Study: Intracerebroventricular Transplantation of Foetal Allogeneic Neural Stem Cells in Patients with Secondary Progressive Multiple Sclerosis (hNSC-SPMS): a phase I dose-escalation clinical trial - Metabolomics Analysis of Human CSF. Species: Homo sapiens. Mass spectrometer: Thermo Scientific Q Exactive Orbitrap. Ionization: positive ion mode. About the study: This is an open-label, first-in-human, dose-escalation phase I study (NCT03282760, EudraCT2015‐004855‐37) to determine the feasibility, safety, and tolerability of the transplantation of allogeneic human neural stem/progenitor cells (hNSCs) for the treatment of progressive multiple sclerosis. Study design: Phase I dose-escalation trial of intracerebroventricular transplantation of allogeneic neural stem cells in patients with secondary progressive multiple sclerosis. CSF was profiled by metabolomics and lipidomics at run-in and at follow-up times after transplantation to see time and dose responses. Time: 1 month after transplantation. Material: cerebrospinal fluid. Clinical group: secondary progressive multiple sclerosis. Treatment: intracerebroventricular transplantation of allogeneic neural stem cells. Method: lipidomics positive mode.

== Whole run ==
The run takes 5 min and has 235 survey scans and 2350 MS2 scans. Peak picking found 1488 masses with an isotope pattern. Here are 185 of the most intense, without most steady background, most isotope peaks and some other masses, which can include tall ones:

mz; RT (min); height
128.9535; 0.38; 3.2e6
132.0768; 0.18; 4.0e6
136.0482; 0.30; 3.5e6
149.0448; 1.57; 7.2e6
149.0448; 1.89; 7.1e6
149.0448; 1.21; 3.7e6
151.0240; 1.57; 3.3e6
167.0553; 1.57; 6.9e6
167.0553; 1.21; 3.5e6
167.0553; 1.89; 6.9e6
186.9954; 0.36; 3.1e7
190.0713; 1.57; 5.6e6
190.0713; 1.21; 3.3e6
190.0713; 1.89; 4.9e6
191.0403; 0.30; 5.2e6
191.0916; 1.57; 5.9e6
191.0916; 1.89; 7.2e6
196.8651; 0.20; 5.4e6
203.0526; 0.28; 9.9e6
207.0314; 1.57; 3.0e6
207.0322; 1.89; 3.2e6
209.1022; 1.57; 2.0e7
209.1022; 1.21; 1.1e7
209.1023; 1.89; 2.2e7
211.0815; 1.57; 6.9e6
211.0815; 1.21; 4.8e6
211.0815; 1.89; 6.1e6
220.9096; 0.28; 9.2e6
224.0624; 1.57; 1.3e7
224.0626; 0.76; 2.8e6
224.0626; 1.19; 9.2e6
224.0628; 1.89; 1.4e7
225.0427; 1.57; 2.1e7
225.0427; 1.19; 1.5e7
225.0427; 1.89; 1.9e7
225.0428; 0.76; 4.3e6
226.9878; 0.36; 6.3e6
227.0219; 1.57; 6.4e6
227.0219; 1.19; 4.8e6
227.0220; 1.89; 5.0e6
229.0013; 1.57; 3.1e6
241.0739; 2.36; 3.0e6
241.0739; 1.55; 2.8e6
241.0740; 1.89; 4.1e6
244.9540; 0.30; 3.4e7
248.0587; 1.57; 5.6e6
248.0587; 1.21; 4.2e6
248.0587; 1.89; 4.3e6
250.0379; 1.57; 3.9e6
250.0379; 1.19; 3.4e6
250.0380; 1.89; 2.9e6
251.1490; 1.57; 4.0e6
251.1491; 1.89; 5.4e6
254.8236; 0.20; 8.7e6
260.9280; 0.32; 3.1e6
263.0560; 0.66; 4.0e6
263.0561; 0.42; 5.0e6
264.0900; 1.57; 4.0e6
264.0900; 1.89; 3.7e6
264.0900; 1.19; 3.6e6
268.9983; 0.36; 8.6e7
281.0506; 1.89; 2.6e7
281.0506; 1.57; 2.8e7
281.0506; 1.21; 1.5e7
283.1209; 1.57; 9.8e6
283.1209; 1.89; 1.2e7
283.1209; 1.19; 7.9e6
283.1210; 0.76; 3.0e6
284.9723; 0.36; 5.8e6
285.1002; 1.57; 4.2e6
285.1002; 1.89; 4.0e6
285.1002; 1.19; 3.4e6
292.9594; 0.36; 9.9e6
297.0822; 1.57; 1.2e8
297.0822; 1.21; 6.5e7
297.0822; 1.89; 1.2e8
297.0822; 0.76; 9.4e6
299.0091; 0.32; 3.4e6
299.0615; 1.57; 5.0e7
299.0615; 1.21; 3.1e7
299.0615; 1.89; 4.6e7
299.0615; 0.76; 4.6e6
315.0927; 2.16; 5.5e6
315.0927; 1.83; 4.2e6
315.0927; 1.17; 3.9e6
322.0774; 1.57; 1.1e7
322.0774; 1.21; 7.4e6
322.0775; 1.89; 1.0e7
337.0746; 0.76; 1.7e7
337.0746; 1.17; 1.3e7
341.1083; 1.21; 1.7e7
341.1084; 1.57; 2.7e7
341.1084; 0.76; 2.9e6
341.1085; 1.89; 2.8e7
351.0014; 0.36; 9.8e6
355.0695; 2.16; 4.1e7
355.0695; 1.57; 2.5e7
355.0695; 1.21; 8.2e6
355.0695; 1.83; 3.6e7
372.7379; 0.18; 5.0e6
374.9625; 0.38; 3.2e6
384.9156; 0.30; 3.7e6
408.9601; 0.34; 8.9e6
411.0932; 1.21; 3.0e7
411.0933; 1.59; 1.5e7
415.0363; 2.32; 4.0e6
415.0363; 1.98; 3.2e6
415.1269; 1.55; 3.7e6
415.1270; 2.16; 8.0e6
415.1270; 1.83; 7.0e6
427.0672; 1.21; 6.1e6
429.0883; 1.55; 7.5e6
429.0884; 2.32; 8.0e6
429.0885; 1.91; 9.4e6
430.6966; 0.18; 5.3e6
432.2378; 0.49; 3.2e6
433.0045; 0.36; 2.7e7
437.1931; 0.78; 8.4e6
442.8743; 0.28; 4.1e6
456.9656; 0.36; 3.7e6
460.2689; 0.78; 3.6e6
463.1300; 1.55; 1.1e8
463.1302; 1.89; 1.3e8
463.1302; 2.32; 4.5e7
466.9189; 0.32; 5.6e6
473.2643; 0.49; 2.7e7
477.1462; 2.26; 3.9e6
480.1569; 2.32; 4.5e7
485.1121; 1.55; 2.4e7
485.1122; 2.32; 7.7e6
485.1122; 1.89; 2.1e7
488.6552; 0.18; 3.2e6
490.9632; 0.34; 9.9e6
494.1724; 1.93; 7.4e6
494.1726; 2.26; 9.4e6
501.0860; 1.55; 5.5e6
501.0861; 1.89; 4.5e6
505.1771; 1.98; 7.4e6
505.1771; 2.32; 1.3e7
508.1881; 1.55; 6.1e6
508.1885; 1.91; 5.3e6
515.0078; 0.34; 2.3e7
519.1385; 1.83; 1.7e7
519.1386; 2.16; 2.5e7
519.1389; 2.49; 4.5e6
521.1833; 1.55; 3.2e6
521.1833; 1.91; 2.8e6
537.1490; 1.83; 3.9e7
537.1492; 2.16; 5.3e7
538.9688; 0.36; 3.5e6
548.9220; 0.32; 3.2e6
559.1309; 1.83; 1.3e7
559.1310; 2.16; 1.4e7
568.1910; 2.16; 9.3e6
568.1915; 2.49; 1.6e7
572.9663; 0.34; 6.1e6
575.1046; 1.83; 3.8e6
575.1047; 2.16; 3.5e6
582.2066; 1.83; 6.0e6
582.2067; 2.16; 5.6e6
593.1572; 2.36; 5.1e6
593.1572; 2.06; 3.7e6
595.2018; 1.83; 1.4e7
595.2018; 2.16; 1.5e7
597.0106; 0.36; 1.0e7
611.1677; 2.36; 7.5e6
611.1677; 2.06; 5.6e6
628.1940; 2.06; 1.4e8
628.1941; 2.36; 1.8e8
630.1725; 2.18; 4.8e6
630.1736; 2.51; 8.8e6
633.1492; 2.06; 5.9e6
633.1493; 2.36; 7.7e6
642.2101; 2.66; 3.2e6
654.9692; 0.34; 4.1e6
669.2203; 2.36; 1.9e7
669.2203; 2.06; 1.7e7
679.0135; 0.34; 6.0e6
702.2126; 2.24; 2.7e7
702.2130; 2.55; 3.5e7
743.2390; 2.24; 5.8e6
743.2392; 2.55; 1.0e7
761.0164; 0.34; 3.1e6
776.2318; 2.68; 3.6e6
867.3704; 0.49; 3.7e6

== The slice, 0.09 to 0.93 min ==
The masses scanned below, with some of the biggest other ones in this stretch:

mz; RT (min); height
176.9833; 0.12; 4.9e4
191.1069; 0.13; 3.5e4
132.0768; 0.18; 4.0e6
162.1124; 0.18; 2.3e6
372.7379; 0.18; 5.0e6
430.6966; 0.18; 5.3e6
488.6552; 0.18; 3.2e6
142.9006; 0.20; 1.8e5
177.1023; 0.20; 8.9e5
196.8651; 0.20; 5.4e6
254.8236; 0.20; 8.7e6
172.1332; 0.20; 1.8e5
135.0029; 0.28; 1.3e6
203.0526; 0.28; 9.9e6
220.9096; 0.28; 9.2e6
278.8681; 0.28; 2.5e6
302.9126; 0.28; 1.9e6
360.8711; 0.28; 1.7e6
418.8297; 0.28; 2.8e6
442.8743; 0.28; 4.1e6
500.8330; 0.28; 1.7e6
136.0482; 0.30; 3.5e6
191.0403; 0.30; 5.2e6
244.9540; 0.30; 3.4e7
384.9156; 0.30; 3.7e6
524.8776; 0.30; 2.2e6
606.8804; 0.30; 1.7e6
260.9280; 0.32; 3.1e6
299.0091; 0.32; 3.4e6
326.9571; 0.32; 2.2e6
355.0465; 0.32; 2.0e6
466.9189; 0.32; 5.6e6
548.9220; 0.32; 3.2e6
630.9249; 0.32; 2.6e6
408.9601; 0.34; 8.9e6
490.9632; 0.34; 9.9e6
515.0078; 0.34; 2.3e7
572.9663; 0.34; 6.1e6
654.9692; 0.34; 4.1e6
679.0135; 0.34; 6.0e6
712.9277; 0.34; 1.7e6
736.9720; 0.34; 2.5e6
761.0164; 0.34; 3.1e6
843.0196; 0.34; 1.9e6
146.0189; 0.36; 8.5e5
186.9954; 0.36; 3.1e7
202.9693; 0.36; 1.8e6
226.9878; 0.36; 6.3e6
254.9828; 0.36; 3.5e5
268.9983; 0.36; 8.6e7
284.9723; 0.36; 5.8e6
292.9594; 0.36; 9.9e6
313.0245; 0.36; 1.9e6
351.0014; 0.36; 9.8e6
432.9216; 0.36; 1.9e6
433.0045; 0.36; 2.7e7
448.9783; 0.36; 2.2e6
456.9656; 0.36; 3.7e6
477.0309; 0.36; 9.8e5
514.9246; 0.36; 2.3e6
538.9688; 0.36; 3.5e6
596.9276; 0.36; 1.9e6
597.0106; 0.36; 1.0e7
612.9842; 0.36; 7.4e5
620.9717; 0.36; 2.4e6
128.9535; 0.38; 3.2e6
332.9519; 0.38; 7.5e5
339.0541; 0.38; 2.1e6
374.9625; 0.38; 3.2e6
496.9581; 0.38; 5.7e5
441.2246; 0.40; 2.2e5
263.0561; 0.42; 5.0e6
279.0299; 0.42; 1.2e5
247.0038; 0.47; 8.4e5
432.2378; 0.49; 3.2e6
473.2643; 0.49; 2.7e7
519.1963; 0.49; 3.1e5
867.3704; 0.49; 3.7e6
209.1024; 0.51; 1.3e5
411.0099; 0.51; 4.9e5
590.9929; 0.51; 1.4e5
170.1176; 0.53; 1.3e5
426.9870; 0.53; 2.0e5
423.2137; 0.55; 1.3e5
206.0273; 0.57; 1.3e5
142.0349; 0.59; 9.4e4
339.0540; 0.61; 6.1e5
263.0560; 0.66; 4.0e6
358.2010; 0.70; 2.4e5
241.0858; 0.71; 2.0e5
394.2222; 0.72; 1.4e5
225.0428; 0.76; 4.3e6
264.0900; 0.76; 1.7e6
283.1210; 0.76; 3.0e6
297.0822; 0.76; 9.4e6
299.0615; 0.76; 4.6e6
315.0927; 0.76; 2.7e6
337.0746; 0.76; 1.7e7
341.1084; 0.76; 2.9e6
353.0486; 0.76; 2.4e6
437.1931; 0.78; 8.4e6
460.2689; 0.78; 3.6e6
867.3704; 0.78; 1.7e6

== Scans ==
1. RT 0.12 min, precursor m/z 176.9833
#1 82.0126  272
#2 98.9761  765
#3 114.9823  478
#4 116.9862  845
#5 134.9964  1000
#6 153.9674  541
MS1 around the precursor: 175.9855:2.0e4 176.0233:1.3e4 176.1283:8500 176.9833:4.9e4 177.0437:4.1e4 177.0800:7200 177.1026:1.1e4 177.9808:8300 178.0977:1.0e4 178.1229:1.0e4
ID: Reads as inorganic or metal-containing ion. The spectrum may be mixed.

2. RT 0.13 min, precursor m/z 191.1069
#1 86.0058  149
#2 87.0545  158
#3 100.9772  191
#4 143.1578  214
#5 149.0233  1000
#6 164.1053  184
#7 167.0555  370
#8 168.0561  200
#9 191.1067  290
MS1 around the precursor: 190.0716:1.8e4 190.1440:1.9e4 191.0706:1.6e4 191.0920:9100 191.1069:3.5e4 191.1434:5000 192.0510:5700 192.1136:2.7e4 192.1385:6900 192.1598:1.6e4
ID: Composition C12H15O2+; not identified further. This ion alone may not settle the call. Some main peaks are unassigned, so the spectrum may be mixed. The spectrum may be mixed.

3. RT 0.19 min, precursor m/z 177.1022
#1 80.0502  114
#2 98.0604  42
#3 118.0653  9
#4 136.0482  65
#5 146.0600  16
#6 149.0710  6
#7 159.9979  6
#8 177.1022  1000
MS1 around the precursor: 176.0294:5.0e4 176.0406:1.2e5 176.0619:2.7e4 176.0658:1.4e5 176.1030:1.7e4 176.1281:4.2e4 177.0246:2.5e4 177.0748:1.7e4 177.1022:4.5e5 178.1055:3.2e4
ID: Best structure, with high confidence: cotinine, CN1C(=O)CCC1c1cccnc1 (C10H12N2O, [M+H]+).
Annotated peaks: m/z 80.0502 C5H6N+ (*c1cccnc1); m/z 98.0604 C5H8NO+ (*C1CCC(=O)N1C); m/z 118.0653 C8H8N+ loss of C2H5NO; m/z 146.0600 C9H8NO+ loss of CH5N; m/z 149.0710 C8H9N2O+ loss of C2H4; m/z 177.1022 precursor
Ranked candidates for C10H12N2O [M+H]+: cotinine, CN1C(=O)CCC1c1cccnc1, p=94%; other, p=6%

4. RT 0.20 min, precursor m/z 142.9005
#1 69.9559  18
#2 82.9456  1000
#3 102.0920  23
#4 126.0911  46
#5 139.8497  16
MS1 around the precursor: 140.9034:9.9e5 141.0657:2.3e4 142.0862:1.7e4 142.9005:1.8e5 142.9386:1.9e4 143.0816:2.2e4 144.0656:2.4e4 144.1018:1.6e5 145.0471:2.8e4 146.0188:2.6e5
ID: Reads as inorganic or metal-containing ion.

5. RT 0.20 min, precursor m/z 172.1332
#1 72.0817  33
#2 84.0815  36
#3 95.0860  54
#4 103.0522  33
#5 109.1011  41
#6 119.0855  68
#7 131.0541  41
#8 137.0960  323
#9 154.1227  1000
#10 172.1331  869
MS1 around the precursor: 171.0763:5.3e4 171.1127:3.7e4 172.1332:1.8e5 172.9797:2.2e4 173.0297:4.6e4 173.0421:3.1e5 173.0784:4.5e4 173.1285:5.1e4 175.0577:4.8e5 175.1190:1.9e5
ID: Putatively gabapentin (C9H17NO2, [M+H]+): NCC1(CC(=O)O)CCCCC1.
Annotated peaks: m/z 95.0860 C7H11+ loss of C2H7NO2; m/z 109.1011 C8H13+ loss of CH5NO2; m/z 119.0855 C9H11+ loss of 2 H2O + NH3; m/z 137.0960 C9H13O+ loss of H2O + NH3; m/z 154.1227 C9H16NO+ loss of H2O; m/z 172.1331 precursor

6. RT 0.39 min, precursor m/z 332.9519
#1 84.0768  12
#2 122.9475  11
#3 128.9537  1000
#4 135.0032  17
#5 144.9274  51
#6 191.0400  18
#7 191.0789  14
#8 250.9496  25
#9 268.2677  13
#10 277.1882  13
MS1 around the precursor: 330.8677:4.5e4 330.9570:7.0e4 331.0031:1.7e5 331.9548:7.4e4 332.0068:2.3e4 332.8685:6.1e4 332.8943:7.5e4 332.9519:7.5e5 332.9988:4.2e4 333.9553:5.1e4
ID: Tentative formulas, best first: C5H7N2O11P2+ 0.14.

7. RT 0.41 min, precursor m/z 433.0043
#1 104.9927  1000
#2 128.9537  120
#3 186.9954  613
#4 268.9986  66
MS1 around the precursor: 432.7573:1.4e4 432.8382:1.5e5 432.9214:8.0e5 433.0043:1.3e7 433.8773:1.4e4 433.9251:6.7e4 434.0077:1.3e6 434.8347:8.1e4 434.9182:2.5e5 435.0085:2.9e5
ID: Reads as salt cluster ion (C10H15O10Na6+).

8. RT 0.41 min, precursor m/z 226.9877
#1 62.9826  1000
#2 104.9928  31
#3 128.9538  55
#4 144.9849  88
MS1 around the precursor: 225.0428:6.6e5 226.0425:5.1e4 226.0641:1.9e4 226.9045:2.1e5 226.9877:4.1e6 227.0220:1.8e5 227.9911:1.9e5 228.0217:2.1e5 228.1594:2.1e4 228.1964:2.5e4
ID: Reads as salt cluster ion (C4H7O5Na4+).

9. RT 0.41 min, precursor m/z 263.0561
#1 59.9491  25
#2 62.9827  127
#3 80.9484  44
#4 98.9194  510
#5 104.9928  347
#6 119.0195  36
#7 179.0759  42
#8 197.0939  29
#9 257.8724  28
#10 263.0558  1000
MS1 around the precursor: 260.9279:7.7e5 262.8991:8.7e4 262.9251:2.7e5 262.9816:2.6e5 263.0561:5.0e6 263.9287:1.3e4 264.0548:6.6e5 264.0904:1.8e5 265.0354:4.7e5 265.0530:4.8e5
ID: Reads as inorganic or metal-containing ion.

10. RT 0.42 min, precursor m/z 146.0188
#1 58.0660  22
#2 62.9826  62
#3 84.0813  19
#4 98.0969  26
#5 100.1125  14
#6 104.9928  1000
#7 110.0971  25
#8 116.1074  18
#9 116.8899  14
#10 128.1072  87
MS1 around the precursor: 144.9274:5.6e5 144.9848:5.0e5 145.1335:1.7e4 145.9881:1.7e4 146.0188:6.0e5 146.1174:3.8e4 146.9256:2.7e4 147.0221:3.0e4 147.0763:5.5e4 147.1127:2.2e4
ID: Reads as salt cluster ion (C4H6NO2Na2+).

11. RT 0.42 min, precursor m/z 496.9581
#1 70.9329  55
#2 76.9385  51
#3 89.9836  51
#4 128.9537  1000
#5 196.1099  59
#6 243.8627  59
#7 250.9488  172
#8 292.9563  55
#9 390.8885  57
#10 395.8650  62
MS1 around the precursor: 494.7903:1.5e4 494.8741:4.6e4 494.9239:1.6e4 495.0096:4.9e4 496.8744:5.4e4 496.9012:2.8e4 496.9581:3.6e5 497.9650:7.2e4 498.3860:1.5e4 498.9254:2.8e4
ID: Reads as inorganic or metal-containing ion.

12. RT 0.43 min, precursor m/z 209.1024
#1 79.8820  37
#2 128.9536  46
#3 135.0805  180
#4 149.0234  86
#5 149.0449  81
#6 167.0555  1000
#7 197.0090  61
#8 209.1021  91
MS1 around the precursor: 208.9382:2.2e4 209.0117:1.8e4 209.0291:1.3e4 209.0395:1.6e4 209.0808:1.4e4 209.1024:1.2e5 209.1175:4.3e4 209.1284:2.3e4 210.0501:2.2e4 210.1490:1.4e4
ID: Tentative composition C8H17O6+. The spectrum may be mixed.
Annotated peaks: m/z 149.0449 C5H9O5+ loss of C3H8O; m/z 167.0555 C5H11O6+ loss of C3H6; m/z 209.1021 precursor
Ranked candidates for C8H16O6 [M+H]+: propan-2-yl (2S,3R,4R)-2,3,4,5-tetrahydroxypentanoate, CC(C)OC(=O)C(O)C(O)C(O)CO, p=19%; other, p=81%

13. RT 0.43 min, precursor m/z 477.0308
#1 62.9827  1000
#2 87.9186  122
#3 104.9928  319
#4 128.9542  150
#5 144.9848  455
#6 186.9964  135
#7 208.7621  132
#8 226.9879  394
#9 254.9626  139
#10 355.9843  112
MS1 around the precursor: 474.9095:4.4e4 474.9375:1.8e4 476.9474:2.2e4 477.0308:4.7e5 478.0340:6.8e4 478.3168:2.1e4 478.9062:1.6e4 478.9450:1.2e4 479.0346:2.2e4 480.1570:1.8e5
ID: Reads as inorganic or metal-containing ion.

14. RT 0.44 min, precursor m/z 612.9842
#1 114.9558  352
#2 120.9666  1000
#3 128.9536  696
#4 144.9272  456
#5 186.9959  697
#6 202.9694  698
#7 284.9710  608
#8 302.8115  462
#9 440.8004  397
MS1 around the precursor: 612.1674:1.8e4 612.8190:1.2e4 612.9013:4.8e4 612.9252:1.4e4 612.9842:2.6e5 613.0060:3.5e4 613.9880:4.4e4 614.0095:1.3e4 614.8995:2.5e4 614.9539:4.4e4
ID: Reads as inorganic or metal-containing ion. This scan alone may not settle the call.

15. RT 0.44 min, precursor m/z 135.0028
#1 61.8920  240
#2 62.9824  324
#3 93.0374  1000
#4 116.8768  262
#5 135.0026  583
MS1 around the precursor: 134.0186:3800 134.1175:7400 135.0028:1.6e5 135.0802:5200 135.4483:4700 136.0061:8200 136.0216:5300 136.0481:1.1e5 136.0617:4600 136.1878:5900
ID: Reads as inorganic or metal-containing ion.

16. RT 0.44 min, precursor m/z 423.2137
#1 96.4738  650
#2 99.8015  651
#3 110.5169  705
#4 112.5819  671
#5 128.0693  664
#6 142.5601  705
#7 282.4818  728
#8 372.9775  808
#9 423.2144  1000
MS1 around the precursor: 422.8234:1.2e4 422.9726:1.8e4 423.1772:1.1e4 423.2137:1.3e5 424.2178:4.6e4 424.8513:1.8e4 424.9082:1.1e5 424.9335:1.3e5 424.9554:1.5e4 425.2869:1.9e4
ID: Tentative composition C24H32NaO5+. This ion alone may not settle the call. Some main peaks are unassigned, so the spectrum may be mixed.

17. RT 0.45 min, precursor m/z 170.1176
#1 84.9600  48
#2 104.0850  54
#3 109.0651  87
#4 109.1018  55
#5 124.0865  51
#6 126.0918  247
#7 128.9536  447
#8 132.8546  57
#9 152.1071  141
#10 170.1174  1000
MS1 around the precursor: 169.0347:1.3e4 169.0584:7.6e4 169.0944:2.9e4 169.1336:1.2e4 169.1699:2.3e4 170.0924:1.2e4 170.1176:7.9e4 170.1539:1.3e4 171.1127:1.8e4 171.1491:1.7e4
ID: Tentative composition C9H16NO2+.

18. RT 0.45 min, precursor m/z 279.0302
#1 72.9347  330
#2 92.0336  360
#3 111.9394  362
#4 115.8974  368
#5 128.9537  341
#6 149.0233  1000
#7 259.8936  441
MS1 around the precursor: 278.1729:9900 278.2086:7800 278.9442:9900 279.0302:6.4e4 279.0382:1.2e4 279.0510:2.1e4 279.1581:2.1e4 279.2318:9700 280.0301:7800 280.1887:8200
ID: Reads as inorganic or metal-containing ion. The spectrum may be mixed.

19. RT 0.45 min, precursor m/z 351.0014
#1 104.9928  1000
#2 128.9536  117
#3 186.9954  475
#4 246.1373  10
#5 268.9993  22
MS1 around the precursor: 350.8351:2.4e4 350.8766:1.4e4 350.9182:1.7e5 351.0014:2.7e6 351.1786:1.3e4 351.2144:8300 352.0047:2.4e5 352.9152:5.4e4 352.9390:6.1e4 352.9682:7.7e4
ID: Reads as salt cluster ion (C8H12O8Na5+).

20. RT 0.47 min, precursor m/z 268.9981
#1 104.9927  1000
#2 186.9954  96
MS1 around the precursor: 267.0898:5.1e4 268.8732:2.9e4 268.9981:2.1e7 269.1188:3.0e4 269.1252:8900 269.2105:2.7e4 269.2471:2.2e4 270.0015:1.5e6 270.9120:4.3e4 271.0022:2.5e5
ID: Reads as salt cluster ion (C6H9O6Na4+).

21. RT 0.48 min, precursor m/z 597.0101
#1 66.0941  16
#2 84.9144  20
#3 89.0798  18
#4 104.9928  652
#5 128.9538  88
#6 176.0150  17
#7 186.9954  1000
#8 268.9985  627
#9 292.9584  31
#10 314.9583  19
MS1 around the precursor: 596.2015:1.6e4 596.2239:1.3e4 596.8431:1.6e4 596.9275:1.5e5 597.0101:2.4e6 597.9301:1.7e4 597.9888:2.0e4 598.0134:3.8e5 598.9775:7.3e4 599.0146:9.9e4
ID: Reads as salt cluster ion (C14H21O14Na8+).

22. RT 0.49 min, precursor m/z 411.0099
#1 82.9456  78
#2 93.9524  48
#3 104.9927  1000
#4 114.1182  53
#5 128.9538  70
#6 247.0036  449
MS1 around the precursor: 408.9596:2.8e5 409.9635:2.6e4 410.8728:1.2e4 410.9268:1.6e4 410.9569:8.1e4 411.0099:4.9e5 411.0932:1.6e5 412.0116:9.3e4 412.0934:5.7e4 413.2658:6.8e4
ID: Tentative formulas, best first: C10H13N4O10P2+ 0.60. If right, neutral C10H12N4O10P2, [M+H]+.

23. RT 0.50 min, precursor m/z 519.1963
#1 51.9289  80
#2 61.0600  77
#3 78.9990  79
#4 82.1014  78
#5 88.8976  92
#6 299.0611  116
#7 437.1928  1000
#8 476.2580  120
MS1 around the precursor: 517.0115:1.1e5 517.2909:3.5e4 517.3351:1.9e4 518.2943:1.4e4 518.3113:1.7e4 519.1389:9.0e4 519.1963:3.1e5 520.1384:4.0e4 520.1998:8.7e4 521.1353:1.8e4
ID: Reads as siloxane background ion. This scan alone may not settle the call.

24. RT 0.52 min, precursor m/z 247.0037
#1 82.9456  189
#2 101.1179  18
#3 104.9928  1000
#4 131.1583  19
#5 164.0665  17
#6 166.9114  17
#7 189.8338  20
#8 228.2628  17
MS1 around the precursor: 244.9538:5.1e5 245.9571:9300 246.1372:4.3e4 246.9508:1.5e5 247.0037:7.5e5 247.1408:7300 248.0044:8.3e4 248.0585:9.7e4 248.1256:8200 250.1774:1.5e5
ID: Tentative formulas, best first: C5H12O7PS+ 0.20.

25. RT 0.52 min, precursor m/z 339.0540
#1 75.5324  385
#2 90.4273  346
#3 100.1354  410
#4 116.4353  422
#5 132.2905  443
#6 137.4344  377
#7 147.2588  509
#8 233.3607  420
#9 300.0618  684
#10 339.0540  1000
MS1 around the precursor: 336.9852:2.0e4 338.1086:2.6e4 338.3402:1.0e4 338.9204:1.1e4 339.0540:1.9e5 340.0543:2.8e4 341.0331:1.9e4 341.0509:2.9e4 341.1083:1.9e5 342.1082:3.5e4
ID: Reads as inorganic or metal-containing ion. This scan alone may not settle the call.

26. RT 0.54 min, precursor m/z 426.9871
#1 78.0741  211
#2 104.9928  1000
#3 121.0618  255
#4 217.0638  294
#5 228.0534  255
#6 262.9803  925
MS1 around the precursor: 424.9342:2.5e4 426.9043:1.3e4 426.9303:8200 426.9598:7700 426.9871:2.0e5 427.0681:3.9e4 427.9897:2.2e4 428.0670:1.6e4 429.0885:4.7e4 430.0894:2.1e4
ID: Reads as inorganic or metal-containing ion. This scan alone may not settle the call.

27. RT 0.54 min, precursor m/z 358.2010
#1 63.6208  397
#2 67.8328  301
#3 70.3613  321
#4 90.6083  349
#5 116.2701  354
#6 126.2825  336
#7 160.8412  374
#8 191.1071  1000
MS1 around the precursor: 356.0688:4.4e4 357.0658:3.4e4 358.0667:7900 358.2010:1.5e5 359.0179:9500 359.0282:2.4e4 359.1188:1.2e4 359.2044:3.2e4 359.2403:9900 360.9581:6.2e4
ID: Composition C21H28NO4+; not identified further. This scan alone may not settle the call. Some main peaks are unassigned, so the spectrum may be mixed.

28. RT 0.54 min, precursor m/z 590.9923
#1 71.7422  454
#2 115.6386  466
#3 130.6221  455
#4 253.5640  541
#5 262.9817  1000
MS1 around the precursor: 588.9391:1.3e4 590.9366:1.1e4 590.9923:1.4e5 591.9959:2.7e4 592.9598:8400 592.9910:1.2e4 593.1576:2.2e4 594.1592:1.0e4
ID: Reads as inorganic or metal-containing ion. This scan alone may not settle the call.

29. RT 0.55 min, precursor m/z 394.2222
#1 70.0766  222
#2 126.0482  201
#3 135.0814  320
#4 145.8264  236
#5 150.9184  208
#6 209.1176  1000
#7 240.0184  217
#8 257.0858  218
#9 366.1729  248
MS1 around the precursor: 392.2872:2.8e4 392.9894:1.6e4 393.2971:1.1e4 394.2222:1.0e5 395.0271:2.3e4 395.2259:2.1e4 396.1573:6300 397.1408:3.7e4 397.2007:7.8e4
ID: Likely Bisphenol A bis(2,3-dihydroxypropyl) ether, CC(C)(c1ccc(OCC(O)CO)cc1)c1ccc(OCC(O)CO)cc1 (C21H28O6, [M+NH4]+).

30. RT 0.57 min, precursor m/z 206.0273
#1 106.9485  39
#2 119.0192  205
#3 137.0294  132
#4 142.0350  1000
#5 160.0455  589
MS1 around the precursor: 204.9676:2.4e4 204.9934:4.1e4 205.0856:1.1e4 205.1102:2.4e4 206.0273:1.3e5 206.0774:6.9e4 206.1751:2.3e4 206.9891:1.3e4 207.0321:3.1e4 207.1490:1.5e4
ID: Reads as magnesium adduct ion (MgC5H10O7+).

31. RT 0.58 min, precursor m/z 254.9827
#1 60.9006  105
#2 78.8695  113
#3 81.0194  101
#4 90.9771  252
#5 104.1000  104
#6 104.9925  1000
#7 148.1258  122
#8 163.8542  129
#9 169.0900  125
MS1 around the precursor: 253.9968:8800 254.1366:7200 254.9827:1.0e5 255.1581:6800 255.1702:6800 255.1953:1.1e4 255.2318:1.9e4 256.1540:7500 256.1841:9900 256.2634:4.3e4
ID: Reads as salt cluster ion (C5H7O6Na4+). This scan alone may not settle the call.

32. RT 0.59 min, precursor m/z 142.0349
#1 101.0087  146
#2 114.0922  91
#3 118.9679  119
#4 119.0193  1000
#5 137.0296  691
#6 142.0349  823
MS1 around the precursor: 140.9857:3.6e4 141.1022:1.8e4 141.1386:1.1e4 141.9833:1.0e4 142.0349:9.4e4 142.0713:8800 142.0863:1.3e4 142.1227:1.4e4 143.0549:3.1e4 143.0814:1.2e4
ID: Reads as magnesium adduct ion (MgC4H8NO3+).

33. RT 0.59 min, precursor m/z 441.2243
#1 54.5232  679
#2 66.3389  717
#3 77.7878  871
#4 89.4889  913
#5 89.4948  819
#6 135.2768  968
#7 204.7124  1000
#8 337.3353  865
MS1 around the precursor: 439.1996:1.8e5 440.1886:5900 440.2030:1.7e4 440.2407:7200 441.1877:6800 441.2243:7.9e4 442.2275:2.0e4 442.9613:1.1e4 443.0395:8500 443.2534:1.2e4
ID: Tentative composition C24H34NaO6+. This scan alone may not settle the call. Some main peaks are unassigned, so the spectrum may be mixed.

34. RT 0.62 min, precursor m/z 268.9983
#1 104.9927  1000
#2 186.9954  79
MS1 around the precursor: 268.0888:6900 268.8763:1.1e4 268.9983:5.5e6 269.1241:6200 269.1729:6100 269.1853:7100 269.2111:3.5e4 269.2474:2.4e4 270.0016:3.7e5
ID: Reads as salt cluster ion (C6H9O6Na4+).

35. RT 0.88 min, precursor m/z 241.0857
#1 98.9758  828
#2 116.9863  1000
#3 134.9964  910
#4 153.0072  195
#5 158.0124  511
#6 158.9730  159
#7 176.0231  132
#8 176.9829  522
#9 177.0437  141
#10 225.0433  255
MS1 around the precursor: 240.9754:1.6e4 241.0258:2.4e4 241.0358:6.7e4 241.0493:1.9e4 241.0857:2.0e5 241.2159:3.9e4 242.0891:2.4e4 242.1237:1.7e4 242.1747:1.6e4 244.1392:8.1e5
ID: Reads as calcium adduct ion (CaC9H17N2O3+). The spectrum may be mixed.

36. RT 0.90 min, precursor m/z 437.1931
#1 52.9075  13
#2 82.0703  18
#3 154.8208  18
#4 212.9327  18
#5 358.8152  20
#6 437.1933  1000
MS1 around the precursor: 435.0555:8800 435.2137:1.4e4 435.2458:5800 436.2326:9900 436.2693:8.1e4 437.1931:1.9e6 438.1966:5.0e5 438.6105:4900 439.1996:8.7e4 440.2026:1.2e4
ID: Tentative composition C24H30NaO6+. This scan alone may not settle the call.

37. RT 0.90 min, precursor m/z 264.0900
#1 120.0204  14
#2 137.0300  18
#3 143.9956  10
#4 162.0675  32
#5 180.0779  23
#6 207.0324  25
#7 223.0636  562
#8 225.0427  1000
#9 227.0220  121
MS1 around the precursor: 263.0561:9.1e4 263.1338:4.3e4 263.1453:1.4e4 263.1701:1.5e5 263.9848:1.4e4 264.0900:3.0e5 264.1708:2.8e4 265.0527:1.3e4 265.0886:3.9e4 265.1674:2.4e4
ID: Reads as siloxane background ion.

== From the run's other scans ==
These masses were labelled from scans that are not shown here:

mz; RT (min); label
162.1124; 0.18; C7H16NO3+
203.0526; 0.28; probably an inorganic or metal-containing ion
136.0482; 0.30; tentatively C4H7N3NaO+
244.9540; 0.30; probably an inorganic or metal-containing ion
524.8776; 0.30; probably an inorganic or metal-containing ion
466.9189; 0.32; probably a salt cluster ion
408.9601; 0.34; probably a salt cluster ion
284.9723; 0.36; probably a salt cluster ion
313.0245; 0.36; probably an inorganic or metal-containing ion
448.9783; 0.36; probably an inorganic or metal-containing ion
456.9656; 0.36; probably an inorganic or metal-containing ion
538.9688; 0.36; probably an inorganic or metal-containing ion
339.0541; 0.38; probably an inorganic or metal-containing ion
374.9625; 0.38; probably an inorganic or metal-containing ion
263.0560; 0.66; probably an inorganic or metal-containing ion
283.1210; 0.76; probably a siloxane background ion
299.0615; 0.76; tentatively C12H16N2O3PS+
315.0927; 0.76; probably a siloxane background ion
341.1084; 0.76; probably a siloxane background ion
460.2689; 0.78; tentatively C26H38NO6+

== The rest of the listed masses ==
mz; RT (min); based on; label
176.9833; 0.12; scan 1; probably an inorganic or metal-containing ion
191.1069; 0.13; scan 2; probably C12H15O2+ (the spectrum may be mixed)
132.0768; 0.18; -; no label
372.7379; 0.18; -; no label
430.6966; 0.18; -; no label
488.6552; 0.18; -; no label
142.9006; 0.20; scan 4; probably an inorganic or metal-containing ion
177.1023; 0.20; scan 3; cotinine, C10H12N2O [M+H]+
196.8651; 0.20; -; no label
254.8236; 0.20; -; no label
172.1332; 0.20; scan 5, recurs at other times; putatively gabapentin, C9H17NO2 [M+H]+ (perhaps background, or a peak's tail)
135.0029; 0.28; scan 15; probably an inorganic or metal-containing ion
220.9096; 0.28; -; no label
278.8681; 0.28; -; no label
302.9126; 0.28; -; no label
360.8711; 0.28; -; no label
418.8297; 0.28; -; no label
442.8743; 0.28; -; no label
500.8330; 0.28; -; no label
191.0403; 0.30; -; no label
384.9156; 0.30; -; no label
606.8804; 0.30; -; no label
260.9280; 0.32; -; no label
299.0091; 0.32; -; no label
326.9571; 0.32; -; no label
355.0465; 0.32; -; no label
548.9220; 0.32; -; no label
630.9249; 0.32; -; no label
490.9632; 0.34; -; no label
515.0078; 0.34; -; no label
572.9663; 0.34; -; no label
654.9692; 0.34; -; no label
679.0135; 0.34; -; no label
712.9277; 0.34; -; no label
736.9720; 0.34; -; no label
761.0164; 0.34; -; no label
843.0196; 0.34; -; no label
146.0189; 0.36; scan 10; probably a salt cluster ion
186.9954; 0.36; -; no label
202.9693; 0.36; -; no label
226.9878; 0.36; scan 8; probably a salt cluster ion
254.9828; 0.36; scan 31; probably a salt cluster ion
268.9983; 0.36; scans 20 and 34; probably a salt cluster ion
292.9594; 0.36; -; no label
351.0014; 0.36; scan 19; probably a salt cluster ion
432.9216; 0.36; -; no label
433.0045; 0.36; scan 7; probably a salt cluster ion
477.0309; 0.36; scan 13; probably an inorganic or metal-containing ion
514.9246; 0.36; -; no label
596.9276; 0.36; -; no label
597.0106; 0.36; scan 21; probably a salt cluster ion
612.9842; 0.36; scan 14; probably an inorganic or metal-containing ion
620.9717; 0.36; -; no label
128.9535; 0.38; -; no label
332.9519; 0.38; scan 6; no label
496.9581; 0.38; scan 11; probably an inorganic or metal-containing ion
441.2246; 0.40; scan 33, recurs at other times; tentatively C24H34NaO6+ (the spectrum may be mixed) (perhaps background, or a peak's tail)
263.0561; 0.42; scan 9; probably an inorganic or metal-containing ion
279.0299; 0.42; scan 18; probably an inorganic or metal-containing ion
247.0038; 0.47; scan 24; no label
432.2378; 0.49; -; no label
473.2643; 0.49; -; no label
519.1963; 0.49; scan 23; probably a siloxane background ion
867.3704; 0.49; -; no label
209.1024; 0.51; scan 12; tentatively C8H17O6+ (the spectrum may be mixed)
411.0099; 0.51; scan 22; no label
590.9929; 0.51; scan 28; probably an inorganic or metal-containing ion
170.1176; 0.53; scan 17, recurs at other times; tentatively C9H16NO2+ (perhaps background, or a peak's tail)
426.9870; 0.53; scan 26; probably an inorganic or metal-containing ion
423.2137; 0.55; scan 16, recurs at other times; tentatively C24H32NaO5+ (the spectrum may be mixed) (perhaps background, or a peak's tail)
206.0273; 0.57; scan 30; probably a magnesium adduct ion
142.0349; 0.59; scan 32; probably a magnesium adduct ion
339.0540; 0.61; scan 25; probably an inorganic or metal-containing ion
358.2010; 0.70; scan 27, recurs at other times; probably C21H28NO4+ (the spectrum may be mixed) (perhaps background, or a peak's tail)
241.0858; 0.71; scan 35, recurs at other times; probably a calcium adduct ion (perhaps background, or a peak's tail)
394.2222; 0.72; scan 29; likely Bisphenol A bis(2,3-dihydroxypropyl) ether, C21H28O6 [M+NH4]+, usually a lab contaminant
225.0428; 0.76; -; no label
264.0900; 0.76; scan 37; probably a siloxane background ion
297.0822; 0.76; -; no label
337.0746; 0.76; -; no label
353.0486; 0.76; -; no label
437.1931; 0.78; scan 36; tentatively C24H30NaO6+
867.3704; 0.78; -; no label